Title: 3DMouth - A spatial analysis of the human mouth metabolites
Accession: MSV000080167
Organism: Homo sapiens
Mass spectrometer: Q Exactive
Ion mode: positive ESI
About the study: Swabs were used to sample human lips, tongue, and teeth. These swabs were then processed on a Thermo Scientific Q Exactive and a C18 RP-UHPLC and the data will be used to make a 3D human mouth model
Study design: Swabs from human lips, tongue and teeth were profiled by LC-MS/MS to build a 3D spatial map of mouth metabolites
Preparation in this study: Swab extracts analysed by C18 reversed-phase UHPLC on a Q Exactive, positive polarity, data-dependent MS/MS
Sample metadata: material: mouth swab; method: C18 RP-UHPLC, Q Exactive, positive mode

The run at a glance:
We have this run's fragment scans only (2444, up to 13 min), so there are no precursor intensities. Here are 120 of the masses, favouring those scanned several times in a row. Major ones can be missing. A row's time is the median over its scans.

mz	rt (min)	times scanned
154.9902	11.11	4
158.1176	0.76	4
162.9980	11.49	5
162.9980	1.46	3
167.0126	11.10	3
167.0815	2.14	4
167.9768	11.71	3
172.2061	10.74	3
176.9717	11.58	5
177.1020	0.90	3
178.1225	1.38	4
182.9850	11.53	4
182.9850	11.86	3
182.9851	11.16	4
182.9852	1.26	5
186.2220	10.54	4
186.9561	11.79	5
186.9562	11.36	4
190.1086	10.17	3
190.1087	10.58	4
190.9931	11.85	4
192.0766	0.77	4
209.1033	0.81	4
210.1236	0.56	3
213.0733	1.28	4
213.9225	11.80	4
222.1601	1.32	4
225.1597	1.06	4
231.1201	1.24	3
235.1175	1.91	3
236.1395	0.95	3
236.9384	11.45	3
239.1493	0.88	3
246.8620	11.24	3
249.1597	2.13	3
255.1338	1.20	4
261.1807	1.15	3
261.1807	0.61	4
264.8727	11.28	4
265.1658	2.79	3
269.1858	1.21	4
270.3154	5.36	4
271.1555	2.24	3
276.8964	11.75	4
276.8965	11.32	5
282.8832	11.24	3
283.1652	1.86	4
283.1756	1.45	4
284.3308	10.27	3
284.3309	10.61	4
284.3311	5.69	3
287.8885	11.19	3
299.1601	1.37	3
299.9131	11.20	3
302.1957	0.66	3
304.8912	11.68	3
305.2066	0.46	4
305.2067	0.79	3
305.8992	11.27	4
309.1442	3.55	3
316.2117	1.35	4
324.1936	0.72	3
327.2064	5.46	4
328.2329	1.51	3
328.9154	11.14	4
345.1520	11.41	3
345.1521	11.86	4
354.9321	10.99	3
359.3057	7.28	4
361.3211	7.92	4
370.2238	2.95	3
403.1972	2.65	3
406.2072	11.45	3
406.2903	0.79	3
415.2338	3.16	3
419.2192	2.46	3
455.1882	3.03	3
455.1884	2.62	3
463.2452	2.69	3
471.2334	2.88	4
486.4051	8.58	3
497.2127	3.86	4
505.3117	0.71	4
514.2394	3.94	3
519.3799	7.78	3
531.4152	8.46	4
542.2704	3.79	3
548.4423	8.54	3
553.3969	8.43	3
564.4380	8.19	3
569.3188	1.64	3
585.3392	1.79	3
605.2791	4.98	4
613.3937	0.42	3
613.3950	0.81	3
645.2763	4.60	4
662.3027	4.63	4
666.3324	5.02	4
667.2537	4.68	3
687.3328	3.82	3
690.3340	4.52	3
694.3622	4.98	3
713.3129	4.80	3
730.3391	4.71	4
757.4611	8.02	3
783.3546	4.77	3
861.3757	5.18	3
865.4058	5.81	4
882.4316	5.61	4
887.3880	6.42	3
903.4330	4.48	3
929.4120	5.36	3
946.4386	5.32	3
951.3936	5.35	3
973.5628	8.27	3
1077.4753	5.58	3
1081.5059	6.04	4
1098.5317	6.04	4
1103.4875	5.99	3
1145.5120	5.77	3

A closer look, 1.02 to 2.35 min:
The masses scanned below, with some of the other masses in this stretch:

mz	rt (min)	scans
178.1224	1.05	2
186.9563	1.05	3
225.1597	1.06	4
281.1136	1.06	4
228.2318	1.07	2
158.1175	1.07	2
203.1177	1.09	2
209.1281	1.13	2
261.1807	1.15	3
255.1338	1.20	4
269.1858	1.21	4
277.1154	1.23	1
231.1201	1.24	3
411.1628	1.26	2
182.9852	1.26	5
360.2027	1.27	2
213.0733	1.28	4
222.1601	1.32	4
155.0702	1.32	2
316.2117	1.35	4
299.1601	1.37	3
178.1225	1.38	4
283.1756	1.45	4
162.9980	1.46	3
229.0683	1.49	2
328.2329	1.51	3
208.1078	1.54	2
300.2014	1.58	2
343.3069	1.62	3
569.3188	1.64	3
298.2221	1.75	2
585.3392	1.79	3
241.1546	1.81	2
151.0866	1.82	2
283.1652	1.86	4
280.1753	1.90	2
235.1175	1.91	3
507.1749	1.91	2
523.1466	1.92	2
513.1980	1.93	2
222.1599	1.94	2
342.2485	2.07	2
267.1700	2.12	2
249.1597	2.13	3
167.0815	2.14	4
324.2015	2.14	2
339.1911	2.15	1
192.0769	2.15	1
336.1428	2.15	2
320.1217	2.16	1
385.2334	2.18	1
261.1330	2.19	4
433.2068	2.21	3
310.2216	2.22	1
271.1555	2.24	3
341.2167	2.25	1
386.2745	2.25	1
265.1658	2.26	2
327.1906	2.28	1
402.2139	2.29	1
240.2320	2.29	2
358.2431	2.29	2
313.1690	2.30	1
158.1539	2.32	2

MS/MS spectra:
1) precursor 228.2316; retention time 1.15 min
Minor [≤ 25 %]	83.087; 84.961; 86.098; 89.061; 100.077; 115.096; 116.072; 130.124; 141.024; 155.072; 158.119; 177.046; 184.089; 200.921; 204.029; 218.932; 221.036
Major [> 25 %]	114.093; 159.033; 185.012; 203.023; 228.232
Ion formula probably C14H30NO+. This scan alone may not settle the call.

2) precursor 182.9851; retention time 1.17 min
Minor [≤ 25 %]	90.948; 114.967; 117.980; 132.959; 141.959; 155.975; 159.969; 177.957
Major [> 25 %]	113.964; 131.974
Reads as inorganic or metal-containing ion.

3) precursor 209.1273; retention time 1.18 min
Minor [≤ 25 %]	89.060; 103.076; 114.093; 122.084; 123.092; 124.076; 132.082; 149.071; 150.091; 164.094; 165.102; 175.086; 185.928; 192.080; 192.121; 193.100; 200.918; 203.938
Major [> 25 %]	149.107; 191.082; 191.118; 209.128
Ion formula probably C11H17N2O2+.
Peak assignments:
  103.076 C5H11O2+
  114.093 C6H12NO+ (C5H5NO lost)
  123.092 C7H11N2+ (C4H6O2 lost)
  124.076 C7H10NO+ (C4H7NO lost)
  132.082 C9H10N+ (C2H7NO2 lost)
  149.071 C8H9N2O+ (C3H8O lost)
  149.107 C9H13N2+ (C2H4O2 lost)
  150.091 C9H12NO+ (C2H5NO lost)
  165.102 C9H13N2O+ (C2H4O lost)
  175.086 C10H11N2O+
  191.118 C11H15N2O+ (H2O lost)
  209.128 precursor

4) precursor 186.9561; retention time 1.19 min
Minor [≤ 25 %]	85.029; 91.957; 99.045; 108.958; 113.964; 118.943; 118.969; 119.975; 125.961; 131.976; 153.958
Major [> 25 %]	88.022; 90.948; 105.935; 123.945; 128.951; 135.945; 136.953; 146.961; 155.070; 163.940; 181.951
Reads as inorganic or metal-containing ion.

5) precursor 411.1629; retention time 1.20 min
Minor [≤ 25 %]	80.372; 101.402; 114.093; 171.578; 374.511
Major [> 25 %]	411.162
The ion is C18H28NaO9+. Another ion of the same compound would help confirm this.

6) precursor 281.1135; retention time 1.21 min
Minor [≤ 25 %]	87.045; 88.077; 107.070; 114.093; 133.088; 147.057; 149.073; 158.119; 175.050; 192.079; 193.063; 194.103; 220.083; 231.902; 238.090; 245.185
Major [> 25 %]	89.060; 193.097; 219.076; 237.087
Ion formula probably C13H17N2O5+. This scan alone may not settle the call.
Candidates for C13H18N2O6 [M+H-H2O]+, with the chance of each:
  Cc1ccc(NC(=O)OCCO)cc1NC(=O)OCCO: 16%
  none of these: 84%
Peak assignments:
  88.077 C4H10NO+
  89.060 C4H9O2+
  107.070 C4H11O3+
  114.093 C6H12NO+
  133.088 C6H13O3+
  147.057 C8H7N2O+
  175.050 C9H7N2O2+
  193.097 C10H13N2O2+ (C3H4O3 lost)
  219.076 C11H11N2O3+ (C2H6O2 lost)
  237.087 C11H13N2O4+ (C2H4O lost)

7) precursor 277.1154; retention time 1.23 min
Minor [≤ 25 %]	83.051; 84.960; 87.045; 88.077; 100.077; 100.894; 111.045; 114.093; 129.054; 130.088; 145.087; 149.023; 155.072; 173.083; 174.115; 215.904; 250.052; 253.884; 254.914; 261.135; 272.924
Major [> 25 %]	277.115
Tentatively Cc1ccc(NC(=O)OCCOCCO)cc1N or a related isomer (C12H18N2O4, [M+Na]+). Likely class: Benzene and substituted derivatives. Another ion of the same compound would help confirm this.
Peak assignments:
  83.051 C5H7O+
  87.045 C4H7O2+
  88.077 C4H10NO+
  100.077 C5H10NO+
  111.045 C6H7O2+
  114.093 C6H12NO+
  129.054 C6H9O3+
  130.088 C6H12NO2+
  145.087 C7H13O3+
  149.023 C8H5O3+
  277.115 precursor

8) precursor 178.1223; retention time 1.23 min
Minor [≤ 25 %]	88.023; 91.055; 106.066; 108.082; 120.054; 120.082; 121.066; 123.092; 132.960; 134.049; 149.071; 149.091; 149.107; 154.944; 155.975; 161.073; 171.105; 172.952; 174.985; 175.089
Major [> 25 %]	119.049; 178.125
The ion is C11H16NO+.

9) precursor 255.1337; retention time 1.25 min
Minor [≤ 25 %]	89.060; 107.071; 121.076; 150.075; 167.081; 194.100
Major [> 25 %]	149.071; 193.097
Elutes with scan 7, and the two masses fit one molecule, C12H18N2O4, as [M+Na]+ there and [M+H]+ here. Tentatively Cc1ccc(NC(=O)OCCOCCO)cc1N or a related isomer (C12H18N2O4, [M+H]+). Likely class: Benzene and substituted derivatives.
Candidates for C12H18N2O4 [M+H]+, with the chance of each:
  Cc1ccc(NC(=O)OCCOCCO)cc1N: 39%
  Cc1ccc(N)cc1NC(=O)OCCOCCO: 21%
  Cc1c(N)cccc1NC(=O)OCCOCCO: 15%
  none of these: 25%
Peak assignments:
  89.060 C4H9O2+
  107.071 C4H11O3+
  121.076 C7H9N2+
  149.071 C8H9N2O+
  167.081 C8H11N2O2+ (C4H8O2 lost)
  193.097 C10H13N2O2+ (C2H6O2 lost)

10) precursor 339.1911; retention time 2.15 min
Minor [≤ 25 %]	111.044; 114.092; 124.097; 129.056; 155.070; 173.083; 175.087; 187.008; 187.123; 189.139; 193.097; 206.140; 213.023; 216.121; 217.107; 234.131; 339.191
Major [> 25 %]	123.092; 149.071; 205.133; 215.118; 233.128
Ion C17H27N2O5+, likely [M+H]+ of C17H26N2O5; structure open.
Peak assignments:
  111.044 C6H7O2+
  114.092 C6H12NO+
  123.092 C7H11N2+
  129.056 C6H9O3+
  149.071 C8H9N2O+
  175.087 C10H11N2O+
  187.123 C12H15N2+
  189.139 C12H17N2+
  193.097 C10H13N2O2+
  205.133 C12H17N2O+
  217.107 C10H17O5+
  233.128 C13H17N2O2+
  339.191 precursor

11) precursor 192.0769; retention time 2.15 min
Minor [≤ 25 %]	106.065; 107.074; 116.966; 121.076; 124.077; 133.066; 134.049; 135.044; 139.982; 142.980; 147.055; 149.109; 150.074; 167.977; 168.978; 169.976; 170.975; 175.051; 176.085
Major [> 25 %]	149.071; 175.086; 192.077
Ion C9H10N3O2+, likely [M+H]+ of C9H9N3O2; structure open.
Peak assignments:
  106.065 C7H8N+ (C2H2N2O2 lost)
  121.076 C7H9N2+ (C2HNO2 lost)
  124.077 C7H10NO+ (C2N2O lost)
  135.044 C8H7O2+ (CH3N3 lost)
  147.055 C8H7N2O+ (CH3NO lost)
  149.071 C8H9N2O+ (HNCO lost)
  175.051 C9H7N2O2+ (NH3 lost)
  192.077 precursor

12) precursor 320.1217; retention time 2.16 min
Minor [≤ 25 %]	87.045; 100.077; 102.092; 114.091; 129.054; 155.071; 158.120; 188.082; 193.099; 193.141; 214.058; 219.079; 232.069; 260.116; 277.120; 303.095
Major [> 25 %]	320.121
Ion C13H19N3NaO5+, likely [M+Na]+ of C13H19N3O5; structure open.
Peak assignments:
  87.045 C4H7O2+
  100.077 C5H10NO+
  102.092 C5H12NO+
  114.091 C6H12NO+
  188.082 C10H10N3O+
  193.099 C10H13N2O2+
  214.058 C9H9N3NaO2+
  232.069 C9H11N3NaO3+ (C4H8O2 lost)
  303.095 C13H16N2NaO5+ (NH3 lost)
  320.121 precursor

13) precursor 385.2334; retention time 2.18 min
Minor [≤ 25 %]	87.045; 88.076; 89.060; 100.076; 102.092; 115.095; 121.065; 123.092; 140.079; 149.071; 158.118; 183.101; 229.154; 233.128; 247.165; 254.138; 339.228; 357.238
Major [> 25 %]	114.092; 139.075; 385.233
Ion C19H33N2O6+, likely [M+H]+ of C19H32N2O6; structure open. This scan alone may not settle the call.
Peak assignments:
  87.045 C4H7O2+
  88.076 C4H10NO+
  89.060 C4H9O2+
  102.092 C5H12NO+
  114.092 C6H12NO+
  121.065 C8H9O+
  123.092 C7H11N2+
  139.075 C8H11O2+
  149.071 C8H9N2O+
  158.118 C8H16NO2+
  183.101 C10H15O3+
  229.154 C11H21N2O3+
  247.165 C11H23N2O4+
  254.138 C13H20NO4+
  339.228 C18H31N2O4+ (CH2O2 lost)
  357.238 C18H33N2O5+ (CO lost)
  385.233 precursor

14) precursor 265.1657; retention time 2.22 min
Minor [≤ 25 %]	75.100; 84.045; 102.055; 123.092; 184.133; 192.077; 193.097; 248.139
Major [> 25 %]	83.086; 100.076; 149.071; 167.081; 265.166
Ion C13H21N4O2+, likely [M+H]+ of C13H20N4O2; structure open. Likely class: Benzene and substituted derivatives.
Peak assignments:
  83.086 C6H11+
  100.076 C5H10NO+
  102.055 C4H8NO2+
  123.092 C7H11N2+
  149.071 C8H9N2O+
  167.081 C8H11N2O2+ (C5H10N2 lost)
  184.133 C10H18NO2+ (C3H3N3 lost)
  192.077 C9H10N3O2+ (C4H11N lost)
  193.097 C10H13N2O2+ (C3H8N2 lost)
  248.139 C13H18N3O2+ (NH3 lost)
  265.166 precursor

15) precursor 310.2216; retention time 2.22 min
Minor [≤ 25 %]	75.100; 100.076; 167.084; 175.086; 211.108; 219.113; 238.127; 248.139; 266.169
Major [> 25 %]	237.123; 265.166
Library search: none. Candidate ion formulas, none certain: C14H32NO6+ 0.27. Losses from the precursor: C2H7N to 265.166.

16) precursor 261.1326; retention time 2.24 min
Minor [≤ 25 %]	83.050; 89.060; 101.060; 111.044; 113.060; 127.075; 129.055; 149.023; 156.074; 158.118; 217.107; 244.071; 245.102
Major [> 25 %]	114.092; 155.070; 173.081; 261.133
Likely magnesium adduct ion: MgC12H19N3O2+.

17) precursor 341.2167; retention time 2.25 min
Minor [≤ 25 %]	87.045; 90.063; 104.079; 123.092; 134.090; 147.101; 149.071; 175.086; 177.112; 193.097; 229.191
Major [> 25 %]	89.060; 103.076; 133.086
Tentatively COCCOCCOCCOCCOCCOCCOCCO or a related isomer (C15H32O8, [M+H]+). Likely class: Organooxygen compounds.
Candidates for C15H32O8 [M+H]+, with the chance of each:
  COCCOCCOCCOCCOCCOCCOCCO: 40%
  none of these: 60%
Peak assignments:
  87.045 C4H7O2+
  89.060 C4H9O2+
  103.076 C5H11O2+
  133.086 C6H13O3+
  147.101 C7H15O3+
  177.112 C8H17O4+

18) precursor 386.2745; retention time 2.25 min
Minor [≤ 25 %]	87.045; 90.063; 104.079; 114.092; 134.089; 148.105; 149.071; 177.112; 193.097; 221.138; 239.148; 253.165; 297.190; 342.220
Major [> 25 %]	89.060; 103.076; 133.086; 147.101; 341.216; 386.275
Ion formula probably C17H40NO8+.
Peak assignments:
  87.045 C4H7O2+
  89.060 C4H9O2+
  103.076 C5H11O2+
  133.086 C6H13O3+
  147.101 C7H15O3+
  177.112 C8H17O4+
  239.148 C10H23O6+
  253.165 C11H25O6+
  341.216 C15H33O8+ (C2H7N lost)
  386.275 precursor

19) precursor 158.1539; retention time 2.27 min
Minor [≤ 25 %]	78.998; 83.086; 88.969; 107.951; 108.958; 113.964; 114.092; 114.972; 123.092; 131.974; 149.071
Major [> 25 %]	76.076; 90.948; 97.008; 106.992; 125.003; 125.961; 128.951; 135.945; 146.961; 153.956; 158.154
Ion C9H20NO+, likely [M+H]+ of C9H19NO; structure open. Much of the strong signal is not assigned to this ion.

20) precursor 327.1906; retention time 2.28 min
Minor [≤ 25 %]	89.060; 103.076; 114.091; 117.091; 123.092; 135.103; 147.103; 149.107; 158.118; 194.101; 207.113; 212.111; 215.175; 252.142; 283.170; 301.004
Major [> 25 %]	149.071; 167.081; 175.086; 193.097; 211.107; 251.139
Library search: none. Candidate ion formulas, none certain: C16H27N2O5+ 0.35. By mass alone: 89.060 C4H9O2+.

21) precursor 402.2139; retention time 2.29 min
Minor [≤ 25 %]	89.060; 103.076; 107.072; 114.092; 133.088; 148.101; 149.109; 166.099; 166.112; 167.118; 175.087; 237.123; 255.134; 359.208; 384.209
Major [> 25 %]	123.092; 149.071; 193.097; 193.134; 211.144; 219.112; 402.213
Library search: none. No formula scored well. Losses from the precursor: HNCO to 359.208. By mass alone: 89.060 C4H9O2+.

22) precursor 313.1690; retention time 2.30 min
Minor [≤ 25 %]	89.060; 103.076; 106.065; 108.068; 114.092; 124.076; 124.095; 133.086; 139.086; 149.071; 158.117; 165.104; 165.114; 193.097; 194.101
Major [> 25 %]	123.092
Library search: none. Candidate ion formulas, none certain: C14H25N4O2S+ 0.16. By mass alone: 89.060 C4H9O2+.

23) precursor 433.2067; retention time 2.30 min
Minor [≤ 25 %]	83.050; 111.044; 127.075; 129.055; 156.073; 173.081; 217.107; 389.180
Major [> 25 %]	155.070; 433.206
[M+H]+ of C20H32O10; best candidate, uncertain: 1,4,7,14,17,20-hexaoxacyclohexacosane-8,13,21,26-tetrone, O=C1CCCCC(=O)OCCOCCOC(=O)CCCCC(=O)OCCOCCO1. Likely class: Carboxylic acids and derivatives.
Candidates for C20H32O10 [M+H]+, with the chance of each:
  1,4,7,14,17,20-hexaoxacyclohexacosane-8,13,21,26-tetrone, O=C1CCCCC(=O)OCCOCCOC(=O)CCCCC(=O)OCCOCCO1: 67%
  none of these: 33%
Peak assignments:
  83.050 C5H7O+
  111.044 C6H7O2+
  127.075 C7H11O2+
  129.055 C6H9O3+
  217.107 C10H17O5+
  389.180 C18H29O9+ (C2H4O lost)
  433.206 precursor

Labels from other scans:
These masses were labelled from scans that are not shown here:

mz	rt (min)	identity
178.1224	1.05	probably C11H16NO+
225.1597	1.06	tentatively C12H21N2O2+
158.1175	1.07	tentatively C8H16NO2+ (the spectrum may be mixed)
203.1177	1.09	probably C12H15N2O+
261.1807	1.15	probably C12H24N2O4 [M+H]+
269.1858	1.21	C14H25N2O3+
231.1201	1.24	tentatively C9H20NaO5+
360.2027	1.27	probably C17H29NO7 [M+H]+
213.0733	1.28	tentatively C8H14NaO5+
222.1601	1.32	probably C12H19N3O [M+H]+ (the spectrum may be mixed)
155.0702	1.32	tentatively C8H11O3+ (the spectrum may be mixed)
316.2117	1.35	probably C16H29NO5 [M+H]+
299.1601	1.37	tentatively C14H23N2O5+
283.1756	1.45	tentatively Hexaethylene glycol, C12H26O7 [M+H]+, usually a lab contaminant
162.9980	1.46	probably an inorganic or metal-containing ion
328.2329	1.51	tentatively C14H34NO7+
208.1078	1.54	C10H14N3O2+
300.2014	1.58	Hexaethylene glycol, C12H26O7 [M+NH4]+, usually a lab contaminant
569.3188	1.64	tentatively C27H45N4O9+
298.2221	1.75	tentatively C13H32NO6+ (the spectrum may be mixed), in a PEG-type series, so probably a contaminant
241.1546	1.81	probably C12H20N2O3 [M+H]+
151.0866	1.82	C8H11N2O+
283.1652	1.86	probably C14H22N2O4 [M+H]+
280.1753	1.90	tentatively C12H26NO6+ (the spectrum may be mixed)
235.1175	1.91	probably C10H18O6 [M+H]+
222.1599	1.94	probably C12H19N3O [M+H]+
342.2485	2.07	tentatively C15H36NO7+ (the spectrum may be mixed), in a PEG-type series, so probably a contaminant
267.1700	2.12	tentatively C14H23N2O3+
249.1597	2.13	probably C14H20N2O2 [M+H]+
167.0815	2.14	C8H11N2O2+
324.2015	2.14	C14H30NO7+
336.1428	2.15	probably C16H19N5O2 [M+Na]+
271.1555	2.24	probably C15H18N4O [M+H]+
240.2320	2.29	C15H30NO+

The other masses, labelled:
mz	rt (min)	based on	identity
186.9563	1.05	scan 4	probably an inorganic or metal-containing ion
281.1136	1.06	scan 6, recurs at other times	tentatively C13H17N2O5+ (perhaps background, or a peak's tail)
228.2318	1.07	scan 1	tentatively C14H30NO+
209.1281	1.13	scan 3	tentatively C11H17N2O2+
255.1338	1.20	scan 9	tentatively Cc1ccc(NC(=O)OCCOCCO)cc1N or an isomer, C12H18N2O4 [M+H]+
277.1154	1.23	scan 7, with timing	probably [M+Na]+ of the molecule that gives 255.1338 (tentatively Cc1ccc(NC(=O)OCCOCCO)cc1N or an isomer)
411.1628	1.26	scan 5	probably C18H28NaO9+
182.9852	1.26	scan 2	probably an inorganic or metal-containing ion
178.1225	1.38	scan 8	probably C11H16NO+
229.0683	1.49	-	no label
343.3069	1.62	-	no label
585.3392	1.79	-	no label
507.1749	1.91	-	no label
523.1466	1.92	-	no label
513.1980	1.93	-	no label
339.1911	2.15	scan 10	probably C17H26N2O5 [M+H]+
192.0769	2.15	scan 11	probably C9H9N3O2 [M+H]+
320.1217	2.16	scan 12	probably C13H19N3O5 [M+Na]+
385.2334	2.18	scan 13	probably C19H32N2O6 [M+H]+
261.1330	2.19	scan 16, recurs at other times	probably a magnesium adduct ion (perhaps background, or a peak's tail)
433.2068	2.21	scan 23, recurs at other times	tentatively 1,4,7,14,17,20-hexaoxacyclohexacosane-8,13,21,26-tetrone, C20H32O10 [M+H]+, usually a lab contaminant (perhaps background, or a peak's tail)
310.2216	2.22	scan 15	no label
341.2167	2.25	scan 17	tentatively COCCOCCOCCOCCOCCOCCOCCO or an isomer, C15H32O8 [M+H]+, usually a lab contaminant
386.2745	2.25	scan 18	tentatively C17H40NO8+, in a PEG-type series, so probably a contaminant
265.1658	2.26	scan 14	probably C13H20N4O2 [M+H]+
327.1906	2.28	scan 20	no label
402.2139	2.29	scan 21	no label
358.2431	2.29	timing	probably [M+NH4]+ of the molecule that gives 341.2167 (tentatively COCCOCCOCCOCCOCCOCCOCCO or an isomer), usually a lab contaminant
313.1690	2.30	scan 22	no label
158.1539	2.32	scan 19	probably C9H19NO [M+H]+ (the spectrum may be mixed)

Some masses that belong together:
- At 1.20 min, 2 masses probably come from one molecule, tentatively Cc1ccc(NC(=O)OCCOCCO)cc1N or an isomer (C12H18N2O4): 255.1338 [M+H]+ and 277.1154 [M+Na]+.
- At 2.25 min, 2 masses probably come from one molecule, tentatively COCCOCCOCCOCCOCCOCCOCCO or an isomer (C15H32O8), usually a lab contaminant: 341.2167 [M+H]+ and 358.2431 [M+NH4]+.